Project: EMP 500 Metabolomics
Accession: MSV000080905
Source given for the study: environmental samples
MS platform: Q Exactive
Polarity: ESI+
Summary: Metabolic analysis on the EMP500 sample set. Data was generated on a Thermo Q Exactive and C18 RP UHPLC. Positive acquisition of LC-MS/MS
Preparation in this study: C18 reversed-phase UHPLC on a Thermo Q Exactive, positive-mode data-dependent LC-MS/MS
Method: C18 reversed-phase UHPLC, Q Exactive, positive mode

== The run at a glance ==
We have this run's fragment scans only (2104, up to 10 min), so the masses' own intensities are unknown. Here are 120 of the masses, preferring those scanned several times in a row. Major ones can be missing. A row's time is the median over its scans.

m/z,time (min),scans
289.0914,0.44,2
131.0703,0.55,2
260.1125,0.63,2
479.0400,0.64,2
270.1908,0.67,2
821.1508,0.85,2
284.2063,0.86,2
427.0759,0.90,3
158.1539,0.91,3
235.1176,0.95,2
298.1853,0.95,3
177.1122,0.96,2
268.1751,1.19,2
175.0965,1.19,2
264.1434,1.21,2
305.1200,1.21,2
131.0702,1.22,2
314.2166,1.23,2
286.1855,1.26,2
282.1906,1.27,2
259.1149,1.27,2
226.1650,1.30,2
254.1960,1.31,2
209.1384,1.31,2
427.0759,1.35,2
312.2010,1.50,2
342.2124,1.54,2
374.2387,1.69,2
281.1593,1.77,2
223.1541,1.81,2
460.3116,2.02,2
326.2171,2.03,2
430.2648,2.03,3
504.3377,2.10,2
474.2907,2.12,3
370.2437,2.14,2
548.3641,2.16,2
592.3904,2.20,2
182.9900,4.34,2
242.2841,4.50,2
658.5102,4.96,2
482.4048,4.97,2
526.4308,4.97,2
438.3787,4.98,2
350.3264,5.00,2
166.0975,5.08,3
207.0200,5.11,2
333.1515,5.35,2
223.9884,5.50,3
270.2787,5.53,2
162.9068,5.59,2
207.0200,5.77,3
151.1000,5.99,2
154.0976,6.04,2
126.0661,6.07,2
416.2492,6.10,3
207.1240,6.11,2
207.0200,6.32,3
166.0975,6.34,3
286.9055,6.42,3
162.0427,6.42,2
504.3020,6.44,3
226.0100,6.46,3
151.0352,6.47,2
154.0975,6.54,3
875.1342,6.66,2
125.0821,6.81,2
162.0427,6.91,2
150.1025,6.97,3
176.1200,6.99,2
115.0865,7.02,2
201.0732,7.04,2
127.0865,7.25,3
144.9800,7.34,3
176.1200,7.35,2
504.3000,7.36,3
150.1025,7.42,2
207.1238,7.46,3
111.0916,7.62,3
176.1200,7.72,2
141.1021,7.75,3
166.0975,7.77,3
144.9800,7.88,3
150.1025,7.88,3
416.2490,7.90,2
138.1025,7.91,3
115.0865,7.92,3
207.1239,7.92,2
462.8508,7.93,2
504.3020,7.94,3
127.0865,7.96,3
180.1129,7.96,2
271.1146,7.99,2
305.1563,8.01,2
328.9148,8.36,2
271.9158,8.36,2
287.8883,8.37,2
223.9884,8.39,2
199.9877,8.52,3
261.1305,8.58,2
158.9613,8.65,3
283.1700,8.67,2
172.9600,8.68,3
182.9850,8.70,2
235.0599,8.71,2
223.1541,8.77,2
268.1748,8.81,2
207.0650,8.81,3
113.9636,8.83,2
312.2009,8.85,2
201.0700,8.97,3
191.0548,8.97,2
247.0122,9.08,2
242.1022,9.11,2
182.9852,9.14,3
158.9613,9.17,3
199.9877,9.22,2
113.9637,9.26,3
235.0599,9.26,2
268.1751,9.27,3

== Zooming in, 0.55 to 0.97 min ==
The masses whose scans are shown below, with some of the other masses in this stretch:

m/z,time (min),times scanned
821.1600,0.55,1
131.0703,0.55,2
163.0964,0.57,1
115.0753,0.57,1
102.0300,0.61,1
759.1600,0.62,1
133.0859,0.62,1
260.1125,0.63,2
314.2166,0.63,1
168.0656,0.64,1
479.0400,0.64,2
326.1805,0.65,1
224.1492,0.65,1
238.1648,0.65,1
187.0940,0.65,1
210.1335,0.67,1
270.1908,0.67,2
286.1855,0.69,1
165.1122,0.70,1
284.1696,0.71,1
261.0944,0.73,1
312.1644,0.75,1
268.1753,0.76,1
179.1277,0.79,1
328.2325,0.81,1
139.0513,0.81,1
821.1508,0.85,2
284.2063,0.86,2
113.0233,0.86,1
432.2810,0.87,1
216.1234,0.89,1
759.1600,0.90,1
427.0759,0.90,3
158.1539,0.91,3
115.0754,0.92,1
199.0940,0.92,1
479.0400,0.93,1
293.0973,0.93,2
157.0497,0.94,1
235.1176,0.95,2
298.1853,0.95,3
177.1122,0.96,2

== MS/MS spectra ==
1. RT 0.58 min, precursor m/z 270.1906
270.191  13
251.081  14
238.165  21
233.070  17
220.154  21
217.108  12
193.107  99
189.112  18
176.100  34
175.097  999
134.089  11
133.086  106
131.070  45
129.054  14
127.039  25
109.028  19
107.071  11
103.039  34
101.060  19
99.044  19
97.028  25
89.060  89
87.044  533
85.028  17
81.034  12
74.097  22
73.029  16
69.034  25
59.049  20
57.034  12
Best ion formula, uncertain: C11H28NO6+.
Annotated peaks: m/z 87.044 C4H7O2+ | m/z 89.060 C4H9O2+ | m/z 131.070 C6H11O3+ | m/z 175.097 C8H15O4+ | m/z 193.107 C8H17O5+ | m/z 270.191 C11H28NO6+ (precursor)

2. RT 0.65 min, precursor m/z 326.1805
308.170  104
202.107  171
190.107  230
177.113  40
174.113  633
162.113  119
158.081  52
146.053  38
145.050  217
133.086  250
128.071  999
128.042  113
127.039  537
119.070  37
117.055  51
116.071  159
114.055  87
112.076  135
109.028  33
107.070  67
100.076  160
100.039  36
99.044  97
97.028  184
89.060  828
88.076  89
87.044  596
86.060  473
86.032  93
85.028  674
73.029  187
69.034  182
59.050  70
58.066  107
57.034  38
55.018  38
Best ion formula, uncertain: C13H28NO8+.
Annotated peaks: m/z 58.066 C3H8N+ | m/z 59.050 C3H7O+ | m/z 69.034 C4H5O+ | m/z 73.029 C3H5O2+ | m/z 85.028 C4H5O2+ | m/z 86.060 C4H8NO+ | m/z 87.044 C4H7O2+ | m/z 88.076 C4H10NO+ | m/z 89.060 C4H9O2+ | m/z 97.028 C5H5O2+ | m/z 99.044 C5H7O2+ | m/z 100.076 C5H10NO+ | m/z 107.070 C4H11O3+ | m/z 112.076 C6H10NO+ | m/z 114.055 C5H8NO2+ | m/z 116.071 C5H10NO2+ | m/z 117.055 C5H9O3+ | m/z 127.039 C6H7O3+ | m/z 128.071 C6H10NO2+ | m/z 145.050 C6H9O4+ | m/z 158.081 C7H12NO3+ | m/z 162.113 C7H16NO3+ | m/z 174.113 C8H16NO3+ | m/z 177.113 C8H17O4+ | m/z 190.107 C8H16NO4+ | m/z 308.170 C13H26NO7+

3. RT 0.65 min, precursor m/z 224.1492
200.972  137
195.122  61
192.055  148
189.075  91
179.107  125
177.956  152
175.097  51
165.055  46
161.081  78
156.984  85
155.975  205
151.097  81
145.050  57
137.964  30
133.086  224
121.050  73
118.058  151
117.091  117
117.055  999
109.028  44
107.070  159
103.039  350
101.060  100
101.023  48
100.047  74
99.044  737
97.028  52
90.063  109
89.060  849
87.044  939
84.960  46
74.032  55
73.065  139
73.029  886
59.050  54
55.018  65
Ion C9H22NO5+, likely [M+NH4]+ of C9H18O5; structure open.
Annotated peaks: m/z 55.018 C3H3O+ | m/z 59.050 C3H7O+ | m/z 73.029 C3H5O2+ | m/z 73.065 C4H9O+ | m/z 87.044 C4H7O2+ | m/z 89.060 C4H9O2+ | m/z 97.028 C5H5O2+ | m/z 99.044 C5H7O2+ | m/z 101.023 C4H5O3+ | m/z 101.060 C5H9O2+ | m/z 103.039 C4H7O3+ | m/z 107.070 C4H11O3+ | m/z 109.028 C6H5O2+ | m/z 117.055 C5H9O3+ | m/z 117.091 C6H13O2+ | m/z 121.050 C4H9O4+ | m/z 151.097 C6H15O4+ | m/z 161.081 C7H13O4+ | m/z 175.097 C8H15O4+ | m/z 195.122 C8H19O5+

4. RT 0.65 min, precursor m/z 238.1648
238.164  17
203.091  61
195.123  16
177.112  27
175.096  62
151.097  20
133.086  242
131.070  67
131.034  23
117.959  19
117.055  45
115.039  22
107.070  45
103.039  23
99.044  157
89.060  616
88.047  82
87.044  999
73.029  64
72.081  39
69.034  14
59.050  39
The ion is C10H24NO5+. Class: Organooxygen compounds.
Possible structures (probability): 15-Crown-5, C1COCCOCCOCCOCCO1 as [M+NH4]+ (0.18) | 2-[2-[2-(2-ethenoxyethoxy)ethoxy]ethoxy]ethanol, C=COCCOCCOCCOCCO as [M+NH4]+ (0.17) | 2-[2-[2-[2-(2-aminoethoxy)ethoxy]ethoxy]ethoxy]ethanol, NCCOCCOCCOCCOCCO as [M+H]+ (0.10) | none of these (0.55)
Annotated peaks: m/z 73.029 C3H5O2+ | m/z 87.044 C4H7O2+ | m/z 89.060 C4H9O2+ | m/z 99.044 C5H7O2+ | m/z 107.070 C4H11O3+ | m/z 117.055 C5H9O3+ | m/z 175.096 C8H15O4+ | m/z 238.164 C10H24NO5+ (precursor)

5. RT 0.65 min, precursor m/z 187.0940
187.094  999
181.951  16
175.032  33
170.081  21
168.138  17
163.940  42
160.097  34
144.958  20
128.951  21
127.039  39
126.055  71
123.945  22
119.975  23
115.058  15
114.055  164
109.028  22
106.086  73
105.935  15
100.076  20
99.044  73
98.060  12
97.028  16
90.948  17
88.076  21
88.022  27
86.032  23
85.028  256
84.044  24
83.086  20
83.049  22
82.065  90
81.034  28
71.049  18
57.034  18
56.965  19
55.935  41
The ion is C7H16NaO4+. Another ion of the same compound would help confirm this.

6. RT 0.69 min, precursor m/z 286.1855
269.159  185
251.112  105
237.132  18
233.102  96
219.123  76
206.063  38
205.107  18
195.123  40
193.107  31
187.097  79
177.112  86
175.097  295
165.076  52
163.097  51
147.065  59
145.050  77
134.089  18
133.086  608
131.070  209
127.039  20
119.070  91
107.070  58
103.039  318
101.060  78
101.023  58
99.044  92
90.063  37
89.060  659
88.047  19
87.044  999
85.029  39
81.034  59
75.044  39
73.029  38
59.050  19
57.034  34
Ion C11H28NO7+, likely [M+NH4]+ of C11H24O7; structure open.
Annotated peaks: m/z 81.034 C5H5O+ | m/z 87.044 C4H7O2+ | m/z 89.060 C4H9O2+ | m/z 99.044 C5H7O2+ | m/z 101.023 C4H5O3+ | m/z 101.060 C5H9O2+ | m/z 103.039 C4H7O3+ | m/z 107.070 C4H11O3+ | m/z 119.070 C5H11O3+ | m/z 131.070 C6H11O3+ | m/z 145.050 C6H9O4+ | m/z 147.065 C6H11O4+ | m/z 175.097 C8H15O4+ | m/z 177.112 C8H17O4+ | m/z 187.097 C9H15O4+ | m/z 219.123 C10H19O5+ | m/z 269.159 C11H25O7+

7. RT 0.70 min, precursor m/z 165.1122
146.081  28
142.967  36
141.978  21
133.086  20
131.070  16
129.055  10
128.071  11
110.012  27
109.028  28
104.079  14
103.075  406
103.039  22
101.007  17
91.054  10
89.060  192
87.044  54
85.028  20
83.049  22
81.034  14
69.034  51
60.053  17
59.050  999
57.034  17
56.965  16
[M+H]+ of C7H16O4, probably Triethylene glycol monomethyl ether, COCCOCCOCCO. Class: Organooxygen compounds.
Possible structures for C7H16O4 [M+H]+ (probability): Triethylene glycol monomethyl ether, COCCOCCOCCO (0.73) | none of these (0.27)
Annotated peaks: m/z 59.050 C3H7O+ | m/z 69.034 C4H5O+ | m/z 87.044 C4H7O2+ | m/z 89.060 C4H9O2+ | m/z 103.075 C5H11O2+ from *CCOCCOC

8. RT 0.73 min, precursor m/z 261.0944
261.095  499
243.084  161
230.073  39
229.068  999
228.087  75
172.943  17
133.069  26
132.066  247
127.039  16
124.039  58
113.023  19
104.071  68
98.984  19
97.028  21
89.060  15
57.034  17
Ion C9H18NaO7+, likely [M+Na]+ of C9H18O7; structure open.
Annotated peaks: m/z 229.068 C8H14NaO6+ | m/z 243.084 C9H16NaO6+ | m/z 261.095 C9H18NaO7+ (precursor)

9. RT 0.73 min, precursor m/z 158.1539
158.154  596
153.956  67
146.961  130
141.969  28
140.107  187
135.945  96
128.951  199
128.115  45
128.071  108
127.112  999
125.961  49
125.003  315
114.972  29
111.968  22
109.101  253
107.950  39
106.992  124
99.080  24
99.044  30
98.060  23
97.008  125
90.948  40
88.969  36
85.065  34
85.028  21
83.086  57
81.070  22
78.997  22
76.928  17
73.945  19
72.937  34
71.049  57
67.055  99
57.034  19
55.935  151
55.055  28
The ion is C9H20NO+.

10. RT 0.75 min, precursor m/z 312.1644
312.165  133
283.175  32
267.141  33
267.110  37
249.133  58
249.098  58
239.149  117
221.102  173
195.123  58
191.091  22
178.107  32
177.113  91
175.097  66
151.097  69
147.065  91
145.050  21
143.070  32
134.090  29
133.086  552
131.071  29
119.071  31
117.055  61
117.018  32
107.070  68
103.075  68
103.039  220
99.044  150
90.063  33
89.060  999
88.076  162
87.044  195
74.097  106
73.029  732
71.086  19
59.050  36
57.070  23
Tentative formulas, best first: C12H26NO8+ 0.64. If C12H26NO8+: fragment formulas: 249.133 C11H21O6+, 249.098 C10H17O7+, 239.149 C10H23O6+, 221.102 C9H17O6+, 195.123 C8H19O5+, 177.113 C8H17O4+, 175.097 C8H15O4+, 151.097 C6H15O4+, 147.065 C6H11O4+, 117.055 C5H9O3+, 107.070 C4H11O3+, 103.075 C5H11O2+, 103.039 C4H7O3+, 99.044 C5H7O2+, 89.060 C4H9O2+, 87.044 C4H7O2+, 73.029 C3H5O2+. Losses from the precursor: C3H9NO2 to 221.102.

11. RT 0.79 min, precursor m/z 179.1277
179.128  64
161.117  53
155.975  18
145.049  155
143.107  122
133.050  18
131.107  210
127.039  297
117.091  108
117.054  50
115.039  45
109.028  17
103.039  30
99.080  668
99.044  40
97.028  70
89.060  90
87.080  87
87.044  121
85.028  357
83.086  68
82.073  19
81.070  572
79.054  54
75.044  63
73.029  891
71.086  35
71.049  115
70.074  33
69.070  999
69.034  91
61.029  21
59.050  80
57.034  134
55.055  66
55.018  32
Level 4: C8H18O4 | [M+H]+.
Annotated peaks: m/z 55.055 C4H7+ | m/z 57.034 C3H5O+ | m/z 59.050 C3H7O+ | m/z 69.034 C4H5O+ | m/z 69.070 C5H9+ | m/z 71.049 C4H7O+ | m/z 73.029 C3H5O2+ | m/z 75.044 C3H7O2+ | m/z 79.054 C6H7+ | m/z 81.070 C6H9+ | m/z 83.086 C6H11+ | m/z 85.028 C4H5O2+ | m/z 87.044 C4H7O2+ | m/z 87.080 C5H11O+ | m/z 89.060 C4H9O2+ | m/z 99.080 C6H11O+ | m/z 117.054 C5H9O3+ | m/z 117.091 C6H13O2+ | m/z 131.107 C7H15O2+ | m/z 143.107 C8H15O2+ | m/z 161.117 C8H17O3+ | m/z 179.128 C8H19O4+ (precursor)

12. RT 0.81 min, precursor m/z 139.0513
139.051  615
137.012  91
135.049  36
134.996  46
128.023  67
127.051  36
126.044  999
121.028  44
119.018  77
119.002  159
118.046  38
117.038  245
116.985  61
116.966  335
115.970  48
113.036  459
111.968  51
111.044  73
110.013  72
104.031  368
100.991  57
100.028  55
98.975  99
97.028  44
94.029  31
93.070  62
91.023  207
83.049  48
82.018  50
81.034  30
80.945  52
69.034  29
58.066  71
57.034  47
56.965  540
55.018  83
By mass alone: 111.044 C6H7O2+, 55.018 C3H3O+.

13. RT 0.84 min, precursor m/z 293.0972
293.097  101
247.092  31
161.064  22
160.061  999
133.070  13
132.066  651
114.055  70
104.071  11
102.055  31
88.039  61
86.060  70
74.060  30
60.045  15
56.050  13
C10H16N2O8, seen as [M+H]+. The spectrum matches EDTA, O=C(O)CN(CCN(CC(=O)O)CC(=O)O)CC(=O)O (MSI level 2). Class: Organic acids and derivatives / Carboxylic acids and derivatives.
Annotated peaks: m/z 56.050 C3H6N+ | m/z 60.045 C2H6NO+ | m/z 74.060 C3H8NO+ | m/z 86.060 C4H8NO+ | m/z 88.039 C3H6NO2+ | m/z 102.055 C4H8NO2+ | m/z 104.071 C4H10NO2+ | m/z 114.055 C5H8NO2+ | m/z 132.066 C5H10NO3+ | m/z 160.061 C6H10NO4+ from *CCN(CC(=O)O)CC(=O)O | m/z 247.092 C9H15N2O6+ | m/z 293.097 C10H17N2O8+ (precursor)

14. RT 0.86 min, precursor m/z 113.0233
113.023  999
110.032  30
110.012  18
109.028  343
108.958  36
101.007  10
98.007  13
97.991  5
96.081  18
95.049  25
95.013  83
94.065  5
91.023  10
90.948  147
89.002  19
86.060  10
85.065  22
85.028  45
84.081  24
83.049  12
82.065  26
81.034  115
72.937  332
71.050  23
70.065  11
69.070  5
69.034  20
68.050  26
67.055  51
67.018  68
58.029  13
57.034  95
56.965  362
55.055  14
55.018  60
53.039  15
Best ion formula, uncertain: C5H5O3+. Possibly formed in the source.

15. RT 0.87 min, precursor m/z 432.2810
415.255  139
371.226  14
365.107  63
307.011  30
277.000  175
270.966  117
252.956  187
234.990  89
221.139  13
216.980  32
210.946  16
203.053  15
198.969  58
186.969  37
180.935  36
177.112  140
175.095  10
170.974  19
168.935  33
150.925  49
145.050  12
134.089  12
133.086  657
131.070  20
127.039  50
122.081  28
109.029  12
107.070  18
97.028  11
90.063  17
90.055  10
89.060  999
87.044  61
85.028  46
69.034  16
[M+NH4]+ of C18H38O10, probably Nonaethylene glycol, OCCOCCOCCOCCOCCOCCOCCOCCOCCO. Class: Organooxygen compounds.
Possible structures for C18H38O10 [M+NH4]+ (probability): Nonaethylene glycol, OCCOCCOCCOCCOCCOCCOCCOCCOCCO (0.84) | none of these (0.16)
Annotated peaks: m/z 85.028 C4H5O2+ | m/z 87.044 C4H7O2+ | m/z 89.060 C4H9O2+ from *CCOCCO | m/z 127.039 C6H7O3+ | m/z 177.112 C8H17O4+ from *CCOCCOCCOCCO | m/z 415.255 C18H39O10+

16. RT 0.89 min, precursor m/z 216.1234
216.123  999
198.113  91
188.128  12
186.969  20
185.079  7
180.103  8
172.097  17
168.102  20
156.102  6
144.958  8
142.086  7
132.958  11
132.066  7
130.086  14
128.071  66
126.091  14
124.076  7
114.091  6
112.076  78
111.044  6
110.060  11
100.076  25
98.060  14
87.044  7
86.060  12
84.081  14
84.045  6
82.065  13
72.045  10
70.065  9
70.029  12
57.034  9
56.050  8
Ion C10H18NO4+, likely [M+H]+ of C10H17NO4; structure open.
Annotated peaks: m/z 56.050 C3H6N+ | m/z 57.034 C3H5O+ | m/z 70.029 C3H4NO+ | m/z 70.065 C4H8N+ | m/z 72.045 C3H6NO+ | m/z 82.065 C5H8N+ | m/z 84.045 C4H6NO+ | m/z 84.081 C5H10N+ | m/z 86.060 C4H8NO+ | m/z 87.044 C4H7O2+ | m/z 98.060 C5H8NO+ | m/z 100.076 C5H10NO+ | m/z 110.060 C6H8NO+ | m/z 111.044 C6H7O2+ | m/z 112.076 C6H10NO+ | m/z 114.091 C6H12NO+ | m/z 124.076 C7H10NO+ | m/z 126.091 C7H12NO+ | m/z 128.071 C6H10NO2+ | m/z 130.086 C6H12NO2+ | m/z 132.066 C5H10NO3+ | m/z 142.086 C7H12NO2+ | m/z 156.102 C8H14NO2+ | m/z 168.102 C9H14NO2+ | m/z 172.097 C8H14NO3+ | m/z 180.103 C10H14NO2+ | m/z 188.128 C9H18NO3+ | m/z 198.113 C10H16NO3+ | m/z 216.123 C10H18NO4+ (precursor)

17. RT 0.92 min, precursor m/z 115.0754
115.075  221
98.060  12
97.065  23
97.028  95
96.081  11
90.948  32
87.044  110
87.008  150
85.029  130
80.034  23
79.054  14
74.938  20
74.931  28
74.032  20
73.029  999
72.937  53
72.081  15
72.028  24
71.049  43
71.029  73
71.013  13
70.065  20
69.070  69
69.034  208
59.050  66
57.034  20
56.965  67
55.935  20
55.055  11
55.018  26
Ion C6H11O2+, likely [M+H]+ of C6H10O2; structure open.
Annotated peaks: m/z 59.050 C3H7O+ | m/z 69.034 C4H5O+ | m/z 69.070 C5H9+ | m/z 71.049 C4H7O+ | m/z 73.029 C3H5O2+ | m/z 85.029 C4H5O2+ | m/z 87.044 C4H7O2+ | m/z 115.075 C6H11O2+ (precursor)

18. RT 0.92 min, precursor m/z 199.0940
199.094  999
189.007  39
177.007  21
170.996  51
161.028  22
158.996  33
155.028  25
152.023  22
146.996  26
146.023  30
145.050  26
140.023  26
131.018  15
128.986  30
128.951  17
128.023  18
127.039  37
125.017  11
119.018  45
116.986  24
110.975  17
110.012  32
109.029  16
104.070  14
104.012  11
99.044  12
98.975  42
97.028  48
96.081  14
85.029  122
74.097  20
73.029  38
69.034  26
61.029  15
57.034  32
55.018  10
By mass alone: 127.039 C6H7O3+, 104.070 C4H10NO2+, 96.081 C6H10N+, 73.029 C3H5O2+, 61.029 C2H5O2+, 57.034 C3H5O+.

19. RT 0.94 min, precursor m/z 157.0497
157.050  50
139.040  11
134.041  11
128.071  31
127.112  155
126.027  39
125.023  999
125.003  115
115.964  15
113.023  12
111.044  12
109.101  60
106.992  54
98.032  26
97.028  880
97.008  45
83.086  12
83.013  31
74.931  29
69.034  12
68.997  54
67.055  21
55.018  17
Ion C7H9O4+, likely [M+H]+ of C7H8O4; structure open.
Annotated peaks: m/z 68.997 C3HO2+ | m/z 97.028 C5H5O2+ | m/z 125.023 C6H5O3+ | m/z 157.050 C7H9O4+ (precursor)

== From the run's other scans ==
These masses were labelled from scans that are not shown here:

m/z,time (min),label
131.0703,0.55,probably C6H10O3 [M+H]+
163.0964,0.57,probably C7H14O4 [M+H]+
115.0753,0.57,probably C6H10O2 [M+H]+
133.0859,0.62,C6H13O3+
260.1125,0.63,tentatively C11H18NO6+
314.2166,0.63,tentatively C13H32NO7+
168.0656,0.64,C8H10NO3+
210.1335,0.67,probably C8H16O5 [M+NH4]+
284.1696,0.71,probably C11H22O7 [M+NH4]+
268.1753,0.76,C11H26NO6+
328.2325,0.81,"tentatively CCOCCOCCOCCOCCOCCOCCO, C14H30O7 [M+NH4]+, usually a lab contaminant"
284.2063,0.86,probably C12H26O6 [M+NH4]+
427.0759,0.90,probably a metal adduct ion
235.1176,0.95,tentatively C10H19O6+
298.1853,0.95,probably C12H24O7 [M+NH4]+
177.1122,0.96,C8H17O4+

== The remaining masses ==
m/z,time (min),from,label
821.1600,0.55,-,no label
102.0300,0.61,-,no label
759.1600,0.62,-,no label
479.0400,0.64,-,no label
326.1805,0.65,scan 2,tentatively C13H28NO8+
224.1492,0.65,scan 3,probably C9H18O5 [M+NH4]+
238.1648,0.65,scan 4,C10H24NO5+
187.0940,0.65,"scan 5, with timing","probably [M+Na]+ of the molecule that gives 165.1122 (likely Triethylene glycol monomethyl ether), usually a lab contaminant"
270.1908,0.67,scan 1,tentatively C11H28NO6+
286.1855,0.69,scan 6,probably C11H24O7 [M+NH4]+
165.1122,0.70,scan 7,"likely Triethylene glycol monomethyl ether, C7H16O4 [M+H]+, usually a lab contaminant"
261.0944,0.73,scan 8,probably C9H18O7 [M+Na]+
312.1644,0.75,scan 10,no label
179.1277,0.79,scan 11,probably C8H18O4 [M+H]+
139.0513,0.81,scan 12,no label
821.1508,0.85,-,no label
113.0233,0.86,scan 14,tentatively C5H5O3+
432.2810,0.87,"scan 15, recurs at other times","likely Nonaethylene glycol, C18H38O10 [M+NH4]+, usually a lab contaminant (perhaps background, or a peak's tail)"
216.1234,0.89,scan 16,probably C10H17NO4 [M+H]+
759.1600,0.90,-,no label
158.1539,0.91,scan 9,probably C9H20NO+
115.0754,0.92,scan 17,probably C6H10O2 [M+H]+
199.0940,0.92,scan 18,no label
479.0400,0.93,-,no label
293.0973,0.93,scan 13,"putatively EDTA, C10H16N2O8 [M+H]+, usually a lab contaminant"
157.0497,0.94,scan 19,probably C7H8O4 [M+H]+

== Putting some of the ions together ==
- At 0.70 min, 2 masses probably come from one molecule, likely Triethylene glycol monomethyl ether (C7H16O4), usually a lab contaminant: 165.1122 [M+H]+ and 187.0940 [M+Na]+.